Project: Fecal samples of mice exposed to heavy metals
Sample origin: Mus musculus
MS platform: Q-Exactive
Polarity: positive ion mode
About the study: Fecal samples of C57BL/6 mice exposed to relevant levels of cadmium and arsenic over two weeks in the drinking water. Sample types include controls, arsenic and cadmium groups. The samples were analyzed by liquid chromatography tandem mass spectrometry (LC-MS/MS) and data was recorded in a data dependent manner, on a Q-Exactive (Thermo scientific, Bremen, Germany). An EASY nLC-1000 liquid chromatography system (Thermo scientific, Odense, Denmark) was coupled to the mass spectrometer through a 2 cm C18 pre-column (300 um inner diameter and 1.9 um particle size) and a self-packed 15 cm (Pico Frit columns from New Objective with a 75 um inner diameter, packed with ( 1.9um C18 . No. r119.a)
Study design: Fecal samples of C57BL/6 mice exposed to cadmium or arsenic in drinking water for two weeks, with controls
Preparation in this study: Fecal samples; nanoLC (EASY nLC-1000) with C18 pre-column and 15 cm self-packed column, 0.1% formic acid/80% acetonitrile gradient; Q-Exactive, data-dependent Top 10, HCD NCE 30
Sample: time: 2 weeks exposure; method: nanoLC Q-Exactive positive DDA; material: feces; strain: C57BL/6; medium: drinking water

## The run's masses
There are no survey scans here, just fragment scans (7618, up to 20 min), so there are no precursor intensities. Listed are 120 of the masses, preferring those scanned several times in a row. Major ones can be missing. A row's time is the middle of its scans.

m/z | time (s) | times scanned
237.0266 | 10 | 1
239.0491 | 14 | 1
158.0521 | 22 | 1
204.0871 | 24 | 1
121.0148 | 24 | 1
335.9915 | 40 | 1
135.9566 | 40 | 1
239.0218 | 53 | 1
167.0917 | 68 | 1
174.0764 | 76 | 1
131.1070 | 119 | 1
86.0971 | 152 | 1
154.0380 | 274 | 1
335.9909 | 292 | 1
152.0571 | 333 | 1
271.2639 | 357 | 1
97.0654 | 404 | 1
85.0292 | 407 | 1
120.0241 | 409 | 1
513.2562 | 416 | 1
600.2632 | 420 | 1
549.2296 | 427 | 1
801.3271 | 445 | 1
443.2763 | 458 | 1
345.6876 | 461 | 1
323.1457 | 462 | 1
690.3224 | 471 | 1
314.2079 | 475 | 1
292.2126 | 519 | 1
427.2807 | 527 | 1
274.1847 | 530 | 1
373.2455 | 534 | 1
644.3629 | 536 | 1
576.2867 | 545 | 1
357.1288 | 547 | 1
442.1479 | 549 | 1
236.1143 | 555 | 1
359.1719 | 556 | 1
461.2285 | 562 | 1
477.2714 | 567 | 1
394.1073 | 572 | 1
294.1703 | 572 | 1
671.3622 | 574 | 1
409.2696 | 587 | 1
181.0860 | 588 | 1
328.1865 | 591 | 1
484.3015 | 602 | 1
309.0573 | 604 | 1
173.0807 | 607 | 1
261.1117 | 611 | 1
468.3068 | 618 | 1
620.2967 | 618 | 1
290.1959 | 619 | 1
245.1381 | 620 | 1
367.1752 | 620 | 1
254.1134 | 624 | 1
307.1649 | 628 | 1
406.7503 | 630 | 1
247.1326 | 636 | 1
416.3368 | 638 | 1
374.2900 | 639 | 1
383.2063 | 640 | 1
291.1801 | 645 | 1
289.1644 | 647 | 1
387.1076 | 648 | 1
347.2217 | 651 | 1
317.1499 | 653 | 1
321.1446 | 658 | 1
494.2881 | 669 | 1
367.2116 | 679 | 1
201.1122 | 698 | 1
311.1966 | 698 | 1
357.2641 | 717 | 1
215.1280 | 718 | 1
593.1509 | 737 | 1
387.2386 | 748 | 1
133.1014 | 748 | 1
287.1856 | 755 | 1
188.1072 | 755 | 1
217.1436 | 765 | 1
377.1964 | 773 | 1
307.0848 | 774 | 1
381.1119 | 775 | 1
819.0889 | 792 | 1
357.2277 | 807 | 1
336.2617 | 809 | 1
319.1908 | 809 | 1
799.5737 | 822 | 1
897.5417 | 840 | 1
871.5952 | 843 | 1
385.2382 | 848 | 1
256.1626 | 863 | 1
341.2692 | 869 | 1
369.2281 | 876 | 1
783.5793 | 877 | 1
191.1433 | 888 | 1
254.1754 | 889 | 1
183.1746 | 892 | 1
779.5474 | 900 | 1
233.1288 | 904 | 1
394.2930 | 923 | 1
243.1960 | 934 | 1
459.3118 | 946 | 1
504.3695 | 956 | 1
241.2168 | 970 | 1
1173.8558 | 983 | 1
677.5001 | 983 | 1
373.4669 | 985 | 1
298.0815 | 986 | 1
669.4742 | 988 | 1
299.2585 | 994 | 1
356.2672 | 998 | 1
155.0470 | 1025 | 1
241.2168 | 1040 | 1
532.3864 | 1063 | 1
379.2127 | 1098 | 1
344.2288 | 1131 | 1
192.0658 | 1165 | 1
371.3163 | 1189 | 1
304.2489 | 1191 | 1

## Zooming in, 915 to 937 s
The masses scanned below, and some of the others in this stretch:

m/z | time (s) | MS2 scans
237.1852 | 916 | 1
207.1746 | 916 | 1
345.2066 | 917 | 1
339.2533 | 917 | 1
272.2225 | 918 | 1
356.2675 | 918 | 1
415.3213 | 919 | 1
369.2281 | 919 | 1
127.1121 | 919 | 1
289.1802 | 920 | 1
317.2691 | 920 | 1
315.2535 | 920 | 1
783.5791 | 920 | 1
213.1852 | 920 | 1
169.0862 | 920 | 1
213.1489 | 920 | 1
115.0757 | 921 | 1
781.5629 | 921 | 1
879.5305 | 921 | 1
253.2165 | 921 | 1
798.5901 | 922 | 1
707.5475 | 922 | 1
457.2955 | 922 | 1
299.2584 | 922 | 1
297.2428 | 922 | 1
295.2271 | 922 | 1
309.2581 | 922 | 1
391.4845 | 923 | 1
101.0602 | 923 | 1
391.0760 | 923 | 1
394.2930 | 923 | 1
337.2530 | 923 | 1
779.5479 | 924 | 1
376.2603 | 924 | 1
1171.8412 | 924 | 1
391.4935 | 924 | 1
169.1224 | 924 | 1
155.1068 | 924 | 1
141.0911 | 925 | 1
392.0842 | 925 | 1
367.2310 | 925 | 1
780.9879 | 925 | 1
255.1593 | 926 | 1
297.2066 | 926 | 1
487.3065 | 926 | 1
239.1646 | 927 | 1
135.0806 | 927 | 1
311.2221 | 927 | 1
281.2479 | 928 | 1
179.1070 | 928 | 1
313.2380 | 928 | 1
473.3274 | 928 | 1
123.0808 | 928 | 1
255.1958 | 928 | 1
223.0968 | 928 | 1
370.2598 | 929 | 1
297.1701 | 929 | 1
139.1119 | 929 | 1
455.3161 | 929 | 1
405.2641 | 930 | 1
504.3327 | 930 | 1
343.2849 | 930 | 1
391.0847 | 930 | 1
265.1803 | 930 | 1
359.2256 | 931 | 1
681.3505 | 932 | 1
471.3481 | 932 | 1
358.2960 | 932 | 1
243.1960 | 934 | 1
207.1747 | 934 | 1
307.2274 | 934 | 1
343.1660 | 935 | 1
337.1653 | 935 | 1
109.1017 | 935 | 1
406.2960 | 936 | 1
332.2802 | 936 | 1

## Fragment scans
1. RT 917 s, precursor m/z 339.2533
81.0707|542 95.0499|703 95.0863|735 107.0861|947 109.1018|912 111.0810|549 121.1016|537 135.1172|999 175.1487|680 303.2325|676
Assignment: Level 3: related to the [M+H]+ ion of methyl (2E,6E,10R)-10,11-dihydroxy-3,7,11-trimethyldodeca-2,6-dienoate, COC(=O)C=C(C)CCC=C(C)CCC(O)C(C)(C)O, with +C4H6 (+54.0470 Da). So [M+H]+ of C20H34O4. The link is tentative.
Annotated peaks:
m/z 81.0707 C6H9+
m/z 95.0499 C6H7O+
m/z 95.0863 C7H11+
m/z 107.0861 C8H11+
m/z 109.1018 C8H13+
m/z 111.0810 C7H11O+
m/z 121.1016 C9H13+
m/z 135.1172 C10H15+
m/z 175.1487 C13H19+

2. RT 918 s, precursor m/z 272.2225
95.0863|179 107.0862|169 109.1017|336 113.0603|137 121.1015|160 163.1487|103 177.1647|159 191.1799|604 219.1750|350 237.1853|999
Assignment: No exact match. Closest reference: a known compound, C=CC(C)(O)CCC=C(C)C1CC=C(C)C(=O)O1 ([M+NH4]+ 268.1907), shifted by +4.0313 (+H4). So [M+NH4]+ of C15H26O3. The formula is firmer than the structure.
Annotated peaks:
m/z 95.0863 C7H11+
m/z 107.0862 C8H11+
m/z 109.1017 C8H13+
m/z 113.0603 C6H9O2+
m/z 121.1015 C9H13+
m/z 163.1487 C12H19+
m/z 177.1647 C13H21+
m/z 191.1799 C14H23+
m/z 219.1750 C15H23O+ loss of 2 H2O + NH3
m/z 237.1853 C15H25O2+ loss of H2O + NH3

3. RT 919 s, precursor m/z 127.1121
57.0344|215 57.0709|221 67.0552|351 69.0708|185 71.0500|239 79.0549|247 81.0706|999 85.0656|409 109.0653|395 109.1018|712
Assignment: Composition C8H15O+; not identified further.
Annotated peaks:
m/z 57.0344 C3H5O+ loss of C5H10
m/z 57.0709 C4H9+ loss of C4H6O
m/z 67.0552 C5H7+ loss of C3H8O
m/z 69.0708 C5H9+ loss of C3H6O
m/z 71.0500 C4H7O+ loss of C4H8
m/z 79.0549 C6H7+
m/z 81.0706 C6H9+ loss of C2H6O
m/z 85.0656 C5H9O+ loss of C3H6
m/z 109.1018 C8H13+ loss of H2O

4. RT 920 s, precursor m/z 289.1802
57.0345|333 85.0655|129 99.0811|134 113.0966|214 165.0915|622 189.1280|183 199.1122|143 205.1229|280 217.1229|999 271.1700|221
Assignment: Composition C18H25O3+; not identified further.
Annotated peaks:
m/z 57.0345 C3H5O+
m/z 85.0655 C5H9O+
m/z 99.0811 C6H11O+
m/z 113.0966 C7H13O+
m/z 165.0915 C10H13O2+
m/z 189.1280 C13H17O+
m/z 199.1122 C14H15O+ loss of C4H10O2
m/z 205.1229 C13H17O2+ loss of C5H8O
m/z 217.1229 C14H17O2+ loss of C4H8O
m/z 271.1700 C18H23O2+ loss of H2O

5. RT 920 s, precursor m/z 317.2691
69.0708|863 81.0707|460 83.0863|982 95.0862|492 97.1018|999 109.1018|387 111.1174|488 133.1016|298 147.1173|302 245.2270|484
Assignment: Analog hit: Methyl 12-hydroxyoctadecanoate | CCCCCCC(O)CCCCCCCCCCC(=O)OC | [M+H]+ | delta +1.9793 | +O -CH2. Ion C18H37O4+, neutral C18H36O4. The link is tentative.
Annotated peaks:
m/z 69.0708 C5H9+
m/z 81.0707 C6H9+
m/z 83.0863 C6H11+
m/z 95.0862 C7H11+
m/z 97.1018 C7H13+
m/z 109.1018 C8H13+
m/z 111.1174 C8H15+

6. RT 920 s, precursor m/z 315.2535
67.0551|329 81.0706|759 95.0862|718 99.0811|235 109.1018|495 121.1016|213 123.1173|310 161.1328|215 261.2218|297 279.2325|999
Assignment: Ion C18H35O4+, likely [M+H]+ of C18H34O4; structure open.
Annotated peaks:
m/z 67.0551 C5H7+
m/z 81.0706 C6H9+
m/z 95.0862 C7H11+
m/z 99.0811 C6H11O+
m/z 109.1018 C8H13+
m/z 121.1016 C9H13+
m/z 123.1173 C9H15+
m/z 161.1328 C12H17+
m/z 261.2218 C18H29O+ loss of 3 H2O
m/z 279.2325 C18H31O2+ loss of 2 H2O
Ranked candidates for C18H34O4 [M+H]+:
18-hydroxy-(9,10)-epoxy-octadecanoate, O=C(O)CCCCCCCC1OC1CCCCCCCCO, p=10%
other, p=90%

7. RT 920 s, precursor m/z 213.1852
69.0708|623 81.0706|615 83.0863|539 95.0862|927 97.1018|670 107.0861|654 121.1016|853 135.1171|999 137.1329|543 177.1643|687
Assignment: Ion C13H25O2+, likely [M+H]+ of C13H24O2; structure open.
Annotated peaks:
m/z 69.0708 C5H9+
m/z 81.0706 C6H9+
m/z 83.0863 C6H11+
m/z 95.0862 C7H11+
m/z 97.1018 C7H13+
m/z 107.0861 C8H11+
m/z 135.1171 C10H15+
m/z 137.1329 C10H17+ loss of C3H8O2
m/z 177.1643 C13H21+ loss of 2 H2O

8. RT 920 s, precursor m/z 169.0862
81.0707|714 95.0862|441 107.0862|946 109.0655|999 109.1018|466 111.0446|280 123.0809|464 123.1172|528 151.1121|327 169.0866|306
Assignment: Ion C9H13O3+, likely [M+H]+ of C9H12O3; structure open.
Annotated peaks:
m/z 81.0707 C6H9+ loss of C3H4O3
m/z 95.0862 C7H11+ loss of C2H2O3
m/z 107.0862 C8H11+ loss of CH2O3
m/z 109.0655 C7H9O+ loss of C2H4O2
m/z 111.0446 C6H7O2+ loss of C3H6O
m/z 123.0809 C8H11O+ loss of CH2O2
m/z 169.0866 C9H13O3+ precursor

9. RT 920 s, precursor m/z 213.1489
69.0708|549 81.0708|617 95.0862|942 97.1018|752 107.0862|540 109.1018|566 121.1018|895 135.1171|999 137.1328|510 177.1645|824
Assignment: Composition C12H21O3+; not identified further.
Annotated peaks:
m/z 69.0708 C5H9+
m/z 81.0708 C6H9+
m/z 95.0862 C7H11+
m/z 97.1018 C7H13+
m/z 107.0862 C8H11+
m/z 109.1018 C8H13+
m/z 121.1018 C9H13+ loss of C3H8O3
m/z 135.1171 C10H15+ loss of C2H6O3
m/z 137.1328 C10H17+ loss of C2H4O3

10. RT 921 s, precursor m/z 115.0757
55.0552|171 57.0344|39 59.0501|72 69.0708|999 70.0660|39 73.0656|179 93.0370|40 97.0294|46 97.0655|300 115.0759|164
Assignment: Composition C6H11O2+; not identified further. Likely class: Lactones.
Annotated peaks:
m/z 55.0552 C4H7+ loss of C2H4O2
m/z 59.0501 C3H7O+ loss of C3H4O
m/z 69.0708 C5H9+ loss of CH2O2
m/z 73.0656 C4H9O+ loss of C2H2O
m/z 97.0655 C6H9O+ loss of H2O
m/z 115.0759 C6H11O2+ precursor

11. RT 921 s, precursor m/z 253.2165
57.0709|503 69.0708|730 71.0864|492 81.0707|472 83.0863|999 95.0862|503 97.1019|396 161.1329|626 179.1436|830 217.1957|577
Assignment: Composition C16H29O2+; not identified further. Likely class: Fatty Acyls.
Annotated peaks:
m/z 57.0709 C4H9+
m/z 69.0708 C5H9+
m/z 71.0864 C5H11+
m/z 81.0707 C6H9+
m/z 83.0863 C6H11+
m/z 95.0862 C7H11+
m/z 97.1019 C7H13+
m/z 179.1436 C12H19O+ loss of C4H10O
m/z 217.1957 C16H25+ loss of 2 H2O

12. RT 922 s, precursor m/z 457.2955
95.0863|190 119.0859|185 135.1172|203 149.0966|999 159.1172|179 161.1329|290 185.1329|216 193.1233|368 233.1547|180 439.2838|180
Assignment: Composition C28H41O5+; not identified further.
Annotated peaks:
m/z 95.0863 C7H11+
m/z 119.0859 C9H11+
m/z 135.1172 C10H15+
m/z 149.0966 C10H13O+
m/z 159.1172 C12H15+
m/z 161.1329 C12H17+
m/z 185.1329 C14H17+
m/z 193.1233 C12H17O2+
m/z 233.1547 C15H21O2+

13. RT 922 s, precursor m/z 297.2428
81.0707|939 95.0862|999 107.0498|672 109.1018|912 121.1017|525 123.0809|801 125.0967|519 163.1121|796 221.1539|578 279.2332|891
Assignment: Composition C18H33O3+; not identified further. A better scan would help confirm this.
Annotated peaks:
m/z 81.0707 C6H9+
m/z 95.0862 C7H11+
m/z 107.0498 C7H7O+
m/z 109.1018 C8H13+
m/z 121.1017 C9H13+
m/z 123.0809 C8H11O+
m/z 125.0967 C8H13O+
m/z 163.1121 C11H15O+
m/z 279.2332 C18H31O2+ loss of H2O

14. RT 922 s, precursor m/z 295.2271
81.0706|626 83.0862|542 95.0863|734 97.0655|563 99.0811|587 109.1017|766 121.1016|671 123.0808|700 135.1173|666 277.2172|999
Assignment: Composition C18H31O3+; not identified further.
Annotated peaks:
m/z 81.0706 C6H9+
m/z 83.0862 C6H11+
m/z 95.0863 C7H11+
m/z 97.0655 C6H9O+
m/z 99.0811 C6H11O+
m/z 109.1017 C8H13+
m/z 121.1016 C9H13+
m/z 123.0808 C8H11O+
m/z 135.1173 C10H15+
m/z 277.2172 C18H29O2+ loss of H2O

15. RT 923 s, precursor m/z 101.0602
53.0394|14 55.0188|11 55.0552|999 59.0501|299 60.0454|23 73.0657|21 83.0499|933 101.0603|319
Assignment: Composition C5H9O2+; not identified further. Likely class: Lactones. Possibly formed in the source.
Annotated peaks:
m/z 55.0552 C4H7+ loss of CH2O2
m/z 59.0501 C3H7O+ loss of C2H2O
m/z 83.0499 C5H7O+ loss of H2O
m/z 101.0603 C5H9O2+ precursor

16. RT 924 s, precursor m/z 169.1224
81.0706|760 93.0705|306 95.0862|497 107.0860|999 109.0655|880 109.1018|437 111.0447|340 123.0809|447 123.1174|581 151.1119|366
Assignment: Composition C10H17O2+; not identified further.
Annotated peaks:
m/z 81.0706 C6H9+ loss of C4H8O2
m/z 93.0705 C7H9+ loss of C3H8O2
m/z 95.0862 C7H11+ loss of C3H6O2
m/z 107.0860 C8H11+ loss of C2H6O2
m/z 109.0655 C7H9O+ loss of C3H8O
m/z 109.1018 C8H13+ loss of C2H4O2
m/z 111.0447 C6H7O2+ loss of C4H10
m/z 123.0809 C8H11O+ loss of C2H6O
m/z 123.1174 C9H15+ loss of CH2O2
m/z 151.1119 C10H15O+ loss of H2O

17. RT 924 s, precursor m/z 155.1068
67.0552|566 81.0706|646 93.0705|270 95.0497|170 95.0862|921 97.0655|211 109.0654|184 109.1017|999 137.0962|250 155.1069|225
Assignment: Composition C9H15O2+; not identified further.
Annotated peaks:
m/z 67.0552 C5H7+ loss of C4H8O2
m/z 81.0706 C6H9+ loss of C3H6O2
m/z 93.0705 C7H9+ loss of C2H6O2
m/z 95.0497 C6H7O+ loss of C3H8O
m/z 95.0862 C7H11+ loss of C2H4O2
m/z 97.0655 C6H9O+ loss of C3H6O
m/z 109.0654 C7H9O+ loss of C2H6O
m/z 109.1017 C8H13+ loss of CH2O2
m/z 137.0962 C9H13O+ loss of H2O
m/z 155.1069 C9H15O2+ precursor

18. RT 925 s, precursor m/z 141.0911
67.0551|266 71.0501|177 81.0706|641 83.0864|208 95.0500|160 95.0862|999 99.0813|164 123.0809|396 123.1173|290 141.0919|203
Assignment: Composition C8H13O2+; not identified further.
Annotated peaks:
m/z 67.0551 C5H7+ loss of C3H6O2
m/z 71.0501 C4H7O+ loss of C4H6O
m/z 81.0706 C6H9+ loss of C2H4O2
m/z 83.0864 C6H11+ loss of C2H2O2
m/z 95.0500 C6H7O+ loss of C2H6O
m/z 95.0862 C7H11+ loss of CH2O2
m/z 99.0813 C6H11O+ loss of C2H2O
m/z 123.0809 C8H11O+ loss of H2O
m/z 141.0919 C8H13O2+ precursor

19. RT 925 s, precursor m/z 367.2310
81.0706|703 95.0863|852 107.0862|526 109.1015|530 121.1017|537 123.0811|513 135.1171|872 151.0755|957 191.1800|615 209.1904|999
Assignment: Ranked ion formulas (unconfirmed): C21H35O3S+, score 0.43. By mass alone: 135.1171 C10H15+, 123.0811 C8H11O+, 121.1017 C9H13+, 109.1015 C8H13+, 107.0862 C8H11+, 95.0863 C7H11+, 81.0706 C6H9+.

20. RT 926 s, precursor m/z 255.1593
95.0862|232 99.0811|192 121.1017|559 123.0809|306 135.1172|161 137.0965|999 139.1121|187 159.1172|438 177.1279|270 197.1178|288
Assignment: Composition C14H23O4+; not identified further.
Annotated peaks:
m/z 95.0862 C7H11+
m/z 99.0811 C6H11O+
m/z 121.1017 C9H13+
m/z 123.0809 C8H11O+
m/z 135.1172 C10H15+
m/z 137.0965 C9H13O+
m/z 139.1121 C9H15O+
m/z 159.1172 C12H15+
m/z 177.1279 C12H17O+ loss of C2H6O3
m/z 197.1178 C11H17O3+ loss of C3H6O

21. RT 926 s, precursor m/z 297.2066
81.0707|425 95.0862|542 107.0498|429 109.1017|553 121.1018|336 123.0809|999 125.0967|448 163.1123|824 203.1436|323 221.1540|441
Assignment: Tentative composition C17H29O4+.
Annotated peaks:
m/z 81.0707 C6H9+
m/z 95.0862 C7H11+
m/z 107.0498 C7H7O+
m/z 109.1017 C8H13+
m/z 121.1018 C9H13+
m/z 123.0809 C8H11O+
m/z 125.0967 C8H13O+
m/z 163.1123 C11H15O+
m/z 203.1436 C14H19O+
m/z 221.1540 C14H21O2+ loss of C3H8O2

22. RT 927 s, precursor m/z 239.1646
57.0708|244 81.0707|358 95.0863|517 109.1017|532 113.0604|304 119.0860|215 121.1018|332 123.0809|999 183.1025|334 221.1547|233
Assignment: Composition C14H23O3+; not identified further.
Annotated peaks:
m/z 57.0708 C4H9+
m/z 81.0707 C6H9+
m/z 95.0863 C7H11+
m/z 109.1017 C8H13+
m/z 113.0604 C6H9O2+
m/z 119.0860 C9H11+
m/z 121.1018 C9H13+
m/z 123.0809 C8H11O+
m/z 183.1025 C10H15O3+ loss of C4H8
m/z 221.1547 C14H21O2+ loss of H2O

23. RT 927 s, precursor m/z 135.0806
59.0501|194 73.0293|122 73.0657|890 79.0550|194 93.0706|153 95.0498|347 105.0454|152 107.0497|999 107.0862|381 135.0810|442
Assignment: Composition C9H11O+; not identified further.
Annotated peaks:
m/z 59.0501 C3H7O+ loss of C6H4
m/z 79.0550 C6H7+ loss of C3H4O
m/z 93.0706 C7H9+ loss of C2H2O
m/z 95.0498 C6H7O+ loss of C3H4
m/z 107.0497 C7H7O+ loss of C2H4
m/z 107.0862 C8H11+ loss of CO
m/z 135.0810 C9H11O+ precursor

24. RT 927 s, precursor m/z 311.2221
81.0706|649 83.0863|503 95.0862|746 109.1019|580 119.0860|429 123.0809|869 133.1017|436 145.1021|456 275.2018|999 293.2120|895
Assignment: Composition C18H31O4+; not identified further.
Annotated peaks:
m/z 81.0706 C6H9+
m/z 83.0863 C6H11+
m/z 95.0862 C7H11+
m/z 109.1019 C8H13+
m/z 119.0860 C9H11+
m/z 123.0809 C8H11O+
m/z 133.1017 C10H13+
m/z 145.1021 C11H13+
m/z 275.2018 C18H27O2+ loss of 2 H2O
m/z 293.2120 C18H29O3+ loss of H2O

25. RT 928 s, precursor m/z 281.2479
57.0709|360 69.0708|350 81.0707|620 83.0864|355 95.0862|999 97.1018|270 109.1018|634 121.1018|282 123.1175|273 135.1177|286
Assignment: Composition C18H33O2+; not identified further.
Annotated peaks:
m/z 57.0709 C4H9+
m/z 69.0708 C5H9+
m/z 81.0707 C6H9+
m/z 83.0864 C6H11+
m/z 95.0862 C7H11+
m/z 97.1018 C7H13+
m/z 109.1018 C8H13+
m/z 121.1018 C9H13+
m/z 123.1175 C9H15+
m/z 135.1177 C10H15+

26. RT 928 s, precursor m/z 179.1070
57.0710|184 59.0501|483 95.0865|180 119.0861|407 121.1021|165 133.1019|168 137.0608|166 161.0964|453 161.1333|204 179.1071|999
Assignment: Composition C11H15O2+; not identified further.
Annotated peaks:
m/z 57.0710 C4H9+
m/z 59.0501 C3H7O+
m/z 95.0865 C7H11+ loss of C4H4O2
m/z 119.0861 C9H11+ loss of C2H4O2
m/z 121.1021 C9H13+ loss of C2H2O2
m/z 133.1019 C10H13+ loss of CH2O2
m/z 137.0608 C8H9O2+ loss of C3H6
m/z 161.0964 C11H13O+ loss of H2O
m/z 179.1071 C11H15O2+ precursor

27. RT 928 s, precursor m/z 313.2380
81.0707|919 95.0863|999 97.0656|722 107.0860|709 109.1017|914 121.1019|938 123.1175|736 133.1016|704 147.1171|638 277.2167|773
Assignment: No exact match. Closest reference: FA 18:3;O ([M+H]+ 295.2268), shifted by +18.0106 (+H2O). That gives C18H33O4+. Reads as water added: a hydrated form, or a less dehydrated ion of the same compound. The scaffold is a hypothesis.
Annotated peaks:
m/z 81.0707 C6H9+
m/z 95.0863 C7H11+
m/z 97.0656 C6H9O+
m/z 107.0860 C8H11+
m/z 109.1017 C8H13+
m/z 121.1019 C9H13+
m/z 123.1175 C9H15+
m/z 133.1016 C10H13+
m/z 147.1171 C11H15+
m/z 277.2167 C18H29O2+ loss of 2 H2O

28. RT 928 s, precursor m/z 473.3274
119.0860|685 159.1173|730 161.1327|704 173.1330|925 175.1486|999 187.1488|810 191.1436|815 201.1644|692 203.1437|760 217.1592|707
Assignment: Level 3: related to the [M+H]+ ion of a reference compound, C=C(C)C1CCC2(C(=O)O)CCC3(C)C(CCC4C5(C)CCC(=O)C(C)(C)C5C(O)CC43C)C12, with +O -CH2 (+1.9793 Da). Ion C29H45O5+, neutral C29H44O5. The formula is firmer than the structure.
Annotated peaks:
m/z 119.0860 C9H11+
m/z 159.1173 C12H15+
m/z 161.1327 C12H17+
m/z 173.1330 C13H17+
m/z 175.1486 C13H19+
m/z 187.1488 C14H19+
m/z 191.1436 C13H19O+
m/z 201.1644 C15H21+
m/z 203.1437 C14H19O+
m/z 217.1592 C15H21O+

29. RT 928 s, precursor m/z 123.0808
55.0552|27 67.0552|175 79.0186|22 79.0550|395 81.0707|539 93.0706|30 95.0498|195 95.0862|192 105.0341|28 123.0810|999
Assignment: Composition C8H11O+; not identified further.
Annotated peaks:
m/z 55.0552 C4H7+ loss of C4H4O
m/z 67.0552 C5H7+ loss of C3H4O
m/z 79.0186 C5H3O+ loss of C3H8
m/z 79.0550 C6H7+ loss of C2H4O
m/z 81.0707 C6H9+ loss of C2H2O
m/z 93.0706 C7H9+ loss of CH2O
m/z 95.0498 C6H7O+ loss of C2H4
m/z 95.0862 C7H11+ loss of CO
m/z 123.0810 C8H11O+ precursor

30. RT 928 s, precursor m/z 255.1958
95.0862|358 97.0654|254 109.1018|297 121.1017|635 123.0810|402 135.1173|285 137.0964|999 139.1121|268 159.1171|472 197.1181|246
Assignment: Composition C15H27O3+; not identified further.
Annotated peaks:
m/z 95.0862 C7H11+
m/z 97.0654 C6H9O+
m/z 109.1018 C8H13+
m/z 121.1017 C9H13+
m/z 123.0810 C8H11O+
m/z 135.1173 C10H15+
m/z 137.0964 C9H13O+
m/z 139.1121 C9H15O+
m/z 159.1171 C12H15+
m/z 197.1181 C11H17O3+ loss of C4H10

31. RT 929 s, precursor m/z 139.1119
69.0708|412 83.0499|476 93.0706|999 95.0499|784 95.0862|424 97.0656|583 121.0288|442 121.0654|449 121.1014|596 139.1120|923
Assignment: Composition C9H15O+; not identified further.
Annotated peaks:
m/z 69.0708 C5H9+ loss of C4H6O
m/z 83.0499 C5H7O+ loss of C4H8
m/z 93.0706 C7H9+ loss of C2H6O
m/z 95.0499 C6H7O+ loss of C3H8
m/z 95.0862 C7H11+ loss of C2H4O
m/z 97.0656 C6H9O+ loss of C3H6
m/z 121.1014 C9H13+ loss of H2O
m/z 139.1120 C9H15O+ precursor

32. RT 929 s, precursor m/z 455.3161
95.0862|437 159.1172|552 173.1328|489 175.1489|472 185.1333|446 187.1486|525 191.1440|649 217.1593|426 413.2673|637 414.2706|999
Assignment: Tentative composition C29H43O4+.
Annotated peaks:
m/z 95.0862 C7H11+
m/z 159.1172 C12H15+
m/z 173.1328 C13H17+
m/z 175.1489 C13H19+
m/z 185.1333 C14H17+
m/z 187.1486 C14H19+
m/z 191.1440 C13H19O+
m/z 217.1593 C15H21O+

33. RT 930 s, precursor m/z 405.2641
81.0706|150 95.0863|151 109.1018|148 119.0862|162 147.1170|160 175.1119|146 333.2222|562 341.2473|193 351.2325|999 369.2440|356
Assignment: Ion C24H37O5+, likely [M+H]+ of C24H36O5; structure open. Likely class: Steroids and steroid derivatives.
Annotated peaks:
m/z 81.0706 C6H9+
m/z 95.0863 C7H11+
m/z 109.1018 C8H13+
m/z 119.0862 C9H11+
m/z 147.1170 C11H15+
m/z 175.1119 C12H15O+
m/z 333.2222 C24H29O+
m/z 351.2325 C24H31O2+ loss of 3 H2O
m/z 369.2440 C24H33O3+ loss of 2 H2O
Ranked candidates for C24H36O5 [M+H]+:
6,7-diketolithocholic acid, CC(CCC(=O)O)C1CCC2C3C(=O)C(=O)C4CC(O)CCC4(C)C3CCC12C, p=14%
3alpha,12alpha-Dihydroxy-6-oxo-5beta-chol-7-en-24-oic Acid, CC(CCC(=O)O)C1CCC2C3=CC(=O)C4CC(O)CCC4(C)C3CC(O)C21C, p=10%
2beta,3beta-Dihydroxy-6-oxo-5alpha-chol-7-en-24-oic acid, CC(CCC(=O)O)C1CCC2C3=CC(=O)C4CC(O)C(O)CC4(C)C3CCC21C, p=9%
3alpha-Hydroxy-1,7-dioxo-5beta-cholan-24-oic Acid, CC(CCC(=O)O)C1CCC2C3C(=O)CC4CC(O)CC(=O)C4(C)C3CCC12C, p=8%
other, p=59%

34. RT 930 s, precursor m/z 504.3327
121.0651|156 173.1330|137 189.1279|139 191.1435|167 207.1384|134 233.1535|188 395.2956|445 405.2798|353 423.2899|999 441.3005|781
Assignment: Composition C29H46NO6+; not identified further.
Annotated peaks:
m/z 121.0651 C8H9O+
m/z 173.1330 C13H17+
m/z 189.1279 C13H17O+
m/z 191.1435 C13H19O+
m/z 207.1384 C13H19O2+
m/z 395.2956 C27H39O2+
m/z 405.2798 C28H37O2+
m/z 423.2899 C28H39O3+
m/z 441.3005 C28H41O4+ loss of CH5NO2

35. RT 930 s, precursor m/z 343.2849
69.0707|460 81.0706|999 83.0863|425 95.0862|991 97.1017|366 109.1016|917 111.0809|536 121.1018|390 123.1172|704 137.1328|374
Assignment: Ion C20H39O4+, likely [M+H]+ of C20H38O4; structure open.
Annotated peaks:
m/z 69.0707 C5H9+
m/z 81.0706 C6H9+
m/z 83.0863 C6H11+
m/z 95.0862 C7H11+
m/z 97.1017 C7H13+
m/z 109.1016 C8H13+
m/z 111.0809 C7H11O+
m/z 121.1018 C9H13+
m/z 123.1172 C9H15+
m/z 137.1328 C10H17+

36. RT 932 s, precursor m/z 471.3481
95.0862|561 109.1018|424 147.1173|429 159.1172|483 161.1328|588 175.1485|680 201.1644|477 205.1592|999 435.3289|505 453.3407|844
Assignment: Ion C30H47O4+, likely [M+H]+ of C30H46O4; structure open.
Annotated peaks:
m/z 95.0862 C7H11+
m/z 109.1018 C8H13+
m/z 147.1173 C11H15+
m/z 159.1172 C12H15+
m/z 161.1328 C12H17+
m/z 175.1485 C13H19+
m/z 201.1644 C15H21+
m/z 205.1592 C14H21O+
m/z 435.3289 C30H43O2+ loss of 2 H2O
m/z 453.3407 C30H45O3+ loss of H2O
Ranked candidates for C30H46O4 [M+H]+:
C=C(C)C1CCC2(C(=O)O)CCC3(C)C(CCC4C5(C)CCC(=O)C(C)(C)C5C(O)CC43C)C12, p=18%
other, p=82%

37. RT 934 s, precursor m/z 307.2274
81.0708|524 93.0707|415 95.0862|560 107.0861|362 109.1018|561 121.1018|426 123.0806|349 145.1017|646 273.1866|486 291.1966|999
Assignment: Composition C19H31O3+; not identified further.
Annotated peaks:
m/z 81.0708 C6H9+
m/z 93.0707 C7H9+
m/z 95.0862 C7H11+
m/z 107.0861 C8H11+
m/z 109.1018 C8H13+
m/z 121.1018 C9H13+
m/z 123.0806 C8H11O+
m/z 145.1017 C11H13+
m/z 273.1866 C18H25O2+
m/z 291.1966 C18H27O3+ loss of CH4

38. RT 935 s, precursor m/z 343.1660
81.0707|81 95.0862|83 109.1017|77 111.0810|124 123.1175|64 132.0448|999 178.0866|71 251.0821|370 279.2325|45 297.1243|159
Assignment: Ion C19H23N2O4+, likely [M+H]+ of C19H22N2O4; structure open. Likely class: Benzene and substituted derivatives.
Annotated peaks:
m/z 81.0707 C6H9+
m/z 95.0862 C7H11+
m/z 109.1017 C8H13+
m/z 111.0810 C7H11O+
m/z 123.1175 C9H15+
m/z 132.0448 C8H6NO+
m/z 178.0866 C10H12NO2+
m/z 297.1243 C17H17N2O3+ loss of C2H6O
Ranked candidates for C19H22N2O4 [M+H]+:
CCOC(=O)Nc1ccccc1Cc1ccccc1NC(=O)OCC, p=7%
CCOC(=O)Nc1ccc(Cc2ccc(NC(=O)OCC)cc2)cc1, p=7%
other, p=86%

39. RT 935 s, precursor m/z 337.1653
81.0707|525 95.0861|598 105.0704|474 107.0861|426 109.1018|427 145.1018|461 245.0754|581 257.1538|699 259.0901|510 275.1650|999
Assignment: Composition C18H25O6+; not identified further.
Annotated peaks:
m/z 81.0707 C6H9+
m/z 95.0861 C7H11+
m/z 105.0704 C8H9+
m/z 107.0861 C8H11+
m/z 109.1018 C8H13+
m/z 145.1018 C11H13+
m/z 257.1538 C17H21O2+ loss of CH4O4
m/z 275.1650 C17H23O3+ loss of CH2O3

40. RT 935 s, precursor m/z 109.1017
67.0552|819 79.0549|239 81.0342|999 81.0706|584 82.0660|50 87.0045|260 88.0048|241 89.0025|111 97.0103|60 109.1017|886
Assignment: Composition C8H13+; not identified further. A better scan would help confirm this.
Annotated peaks:
m/z 67.0552 C5H7+ loss of C3H6
m/z 79.0549 C6H7+ loss of C2H6
m/z 81.0706 C6H9+ loss of C2H4
m/z 109.1017 C8H13+ precursor

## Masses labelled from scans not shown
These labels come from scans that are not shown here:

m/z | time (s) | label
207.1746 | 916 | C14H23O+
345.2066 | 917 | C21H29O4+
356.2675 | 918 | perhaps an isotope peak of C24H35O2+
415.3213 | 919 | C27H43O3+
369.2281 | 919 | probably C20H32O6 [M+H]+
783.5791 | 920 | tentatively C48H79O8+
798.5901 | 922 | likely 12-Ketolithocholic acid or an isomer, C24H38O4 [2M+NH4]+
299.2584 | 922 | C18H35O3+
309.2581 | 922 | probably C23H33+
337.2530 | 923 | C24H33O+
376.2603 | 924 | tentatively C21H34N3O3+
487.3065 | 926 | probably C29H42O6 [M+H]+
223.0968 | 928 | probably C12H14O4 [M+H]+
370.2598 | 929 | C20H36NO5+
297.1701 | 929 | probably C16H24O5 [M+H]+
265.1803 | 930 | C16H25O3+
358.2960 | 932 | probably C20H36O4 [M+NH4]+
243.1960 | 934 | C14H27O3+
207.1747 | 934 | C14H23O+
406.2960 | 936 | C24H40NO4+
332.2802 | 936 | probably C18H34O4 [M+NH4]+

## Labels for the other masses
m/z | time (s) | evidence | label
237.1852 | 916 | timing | probably [M+H-H2O]+ of the molecule that gives 272.2225 (C15H26O3)
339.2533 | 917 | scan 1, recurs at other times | probably C20H34O4 [M+H]+ (perhaps background, or a peak's tail)
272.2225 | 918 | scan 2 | probably C15H26O3 [M+NH4]+
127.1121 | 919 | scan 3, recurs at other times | C8H15O+ (perhaps background, or a peak's tail)
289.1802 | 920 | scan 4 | C18H25O3+
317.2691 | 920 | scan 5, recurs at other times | probably C18H36O4 [M+H]+ (perhaps background, or a peak's tail)
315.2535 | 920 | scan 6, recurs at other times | probably C18H34O4 [M+H]+ (perhaps background, or a peak's tail)
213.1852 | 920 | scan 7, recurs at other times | probably C13H24O2 [M+H]+ (perhaps background, or a peak's tail)
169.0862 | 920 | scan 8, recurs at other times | probably C9H12O3 [M+H]+ (perhaps background, or a peak's tail)
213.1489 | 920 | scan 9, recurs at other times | C12H21O3+ (perhaps background, or a peak's tail)
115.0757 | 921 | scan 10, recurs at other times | C6H11O2+ (perhaps background, or a peak's tail)
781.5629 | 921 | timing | probably [2M+H]+ of the molecule that gives 798.5901 (likely 12-Ketolithocholic acid or an isomer)
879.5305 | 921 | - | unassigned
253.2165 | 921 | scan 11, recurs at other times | C16H29O2+ (perhaps background, or a peak's tail)
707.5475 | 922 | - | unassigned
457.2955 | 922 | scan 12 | C28H41O5+
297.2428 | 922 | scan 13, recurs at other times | probably C18H33O3+ (perhaps background, or a peak's tail)
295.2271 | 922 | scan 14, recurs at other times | C18H31O3+ (perhaps background, or a peak's tail)
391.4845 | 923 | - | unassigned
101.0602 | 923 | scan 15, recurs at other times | C5H9O2+ (perhaps background, or a peak's tail)
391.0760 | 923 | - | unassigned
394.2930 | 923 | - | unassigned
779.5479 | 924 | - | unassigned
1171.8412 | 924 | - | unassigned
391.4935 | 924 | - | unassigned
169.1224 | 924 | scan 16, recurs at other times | C10H17O2+ (perhaps background, or a peak's tail)
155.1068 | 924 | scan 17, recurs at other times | C9H15O2+ (perhaps background, or a peak's tail)
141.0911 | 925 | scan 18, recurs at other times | C8H13O2+ (perhaps background, or a peak's tail)
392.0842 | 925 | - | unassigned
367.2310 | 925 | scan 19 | unassigned
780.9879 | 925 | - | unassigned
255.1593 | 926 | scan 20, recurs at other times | C14H23O4+ (perhaps background, or a peak's tail)
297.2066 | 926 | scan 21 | tentatively C17H29O4+
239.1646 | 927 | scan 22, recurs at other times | C14H23O3+ (perhaps background, or a peak's tail)
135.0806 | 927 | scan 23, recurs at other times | C9H11O+ (perhaps background, or a peak's tail)
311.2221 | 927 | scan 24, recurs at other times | C18H31O4+ (perhaps background, or a peak's tail)
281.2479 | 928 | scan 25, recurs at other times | C18H33O2+ (perhaps background, or a peak's tail)
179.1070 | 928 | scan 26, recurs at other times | C11H15O2+ (perhaps background, or a peak's tail)
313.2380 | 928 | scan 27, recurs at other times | C18H33O4+ (perhaps background, or a peak's tail)
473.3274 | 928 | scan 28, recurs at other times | probably C29H44O5 [M+H]+ (perhaps background, or a peak's tail)
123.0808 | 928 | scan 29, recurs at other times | C8H11O+ (perhaps background, or a peak's tail)
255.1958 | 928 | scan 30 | C15H27O3+
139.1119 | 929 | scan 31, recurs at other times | C9H15O+ (perhaps background, or a peak's tail)
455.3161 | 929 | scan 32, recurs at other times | tentatively C29H43O4+ (perhaps background, or a peak's tail)
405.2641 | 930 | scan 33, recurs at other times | probably C24H36O5 [M+H]+ (perhaps background, or a peak's tail)
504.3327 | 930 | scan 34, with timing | probably [M+NH4]+ of the molecule that gives 487.3065 (C29H42O6)
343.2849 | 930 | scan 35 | probably C20H38O4 [M+H]+
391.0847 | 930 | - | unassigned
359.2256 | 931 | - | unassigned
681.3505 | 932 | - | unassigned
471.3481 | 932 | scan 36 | probably C30H46O4 [M+H]+
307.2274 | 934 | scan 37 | C19H31O3+
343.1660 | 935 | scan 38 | probably C19H22N2O4 [M+H]+
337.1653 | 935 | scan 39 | C18H25O6+
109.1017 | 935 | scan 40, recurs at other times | probably C8H13+ (perhaps background, or a peak's tail)

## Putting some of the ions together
- At 918 s, 2 masses probably come from one molecule, C15H26O3: 272.2225 [M+NH4]+ and 237.1852 [M+H-H2O]+.
- At 922 s, 2 masses probably come from one molecule, likely 12-Ketolithocholic acid or an isomer (C24H38O4): 798.5901 [2M+NH4]+ and 781.5629 [2M+H]+.
- At 926 s, 2 masses probably come from one molecule, C29H42O6: 487.3065 [M+H]+ and 504.3327 [M+NH4]+.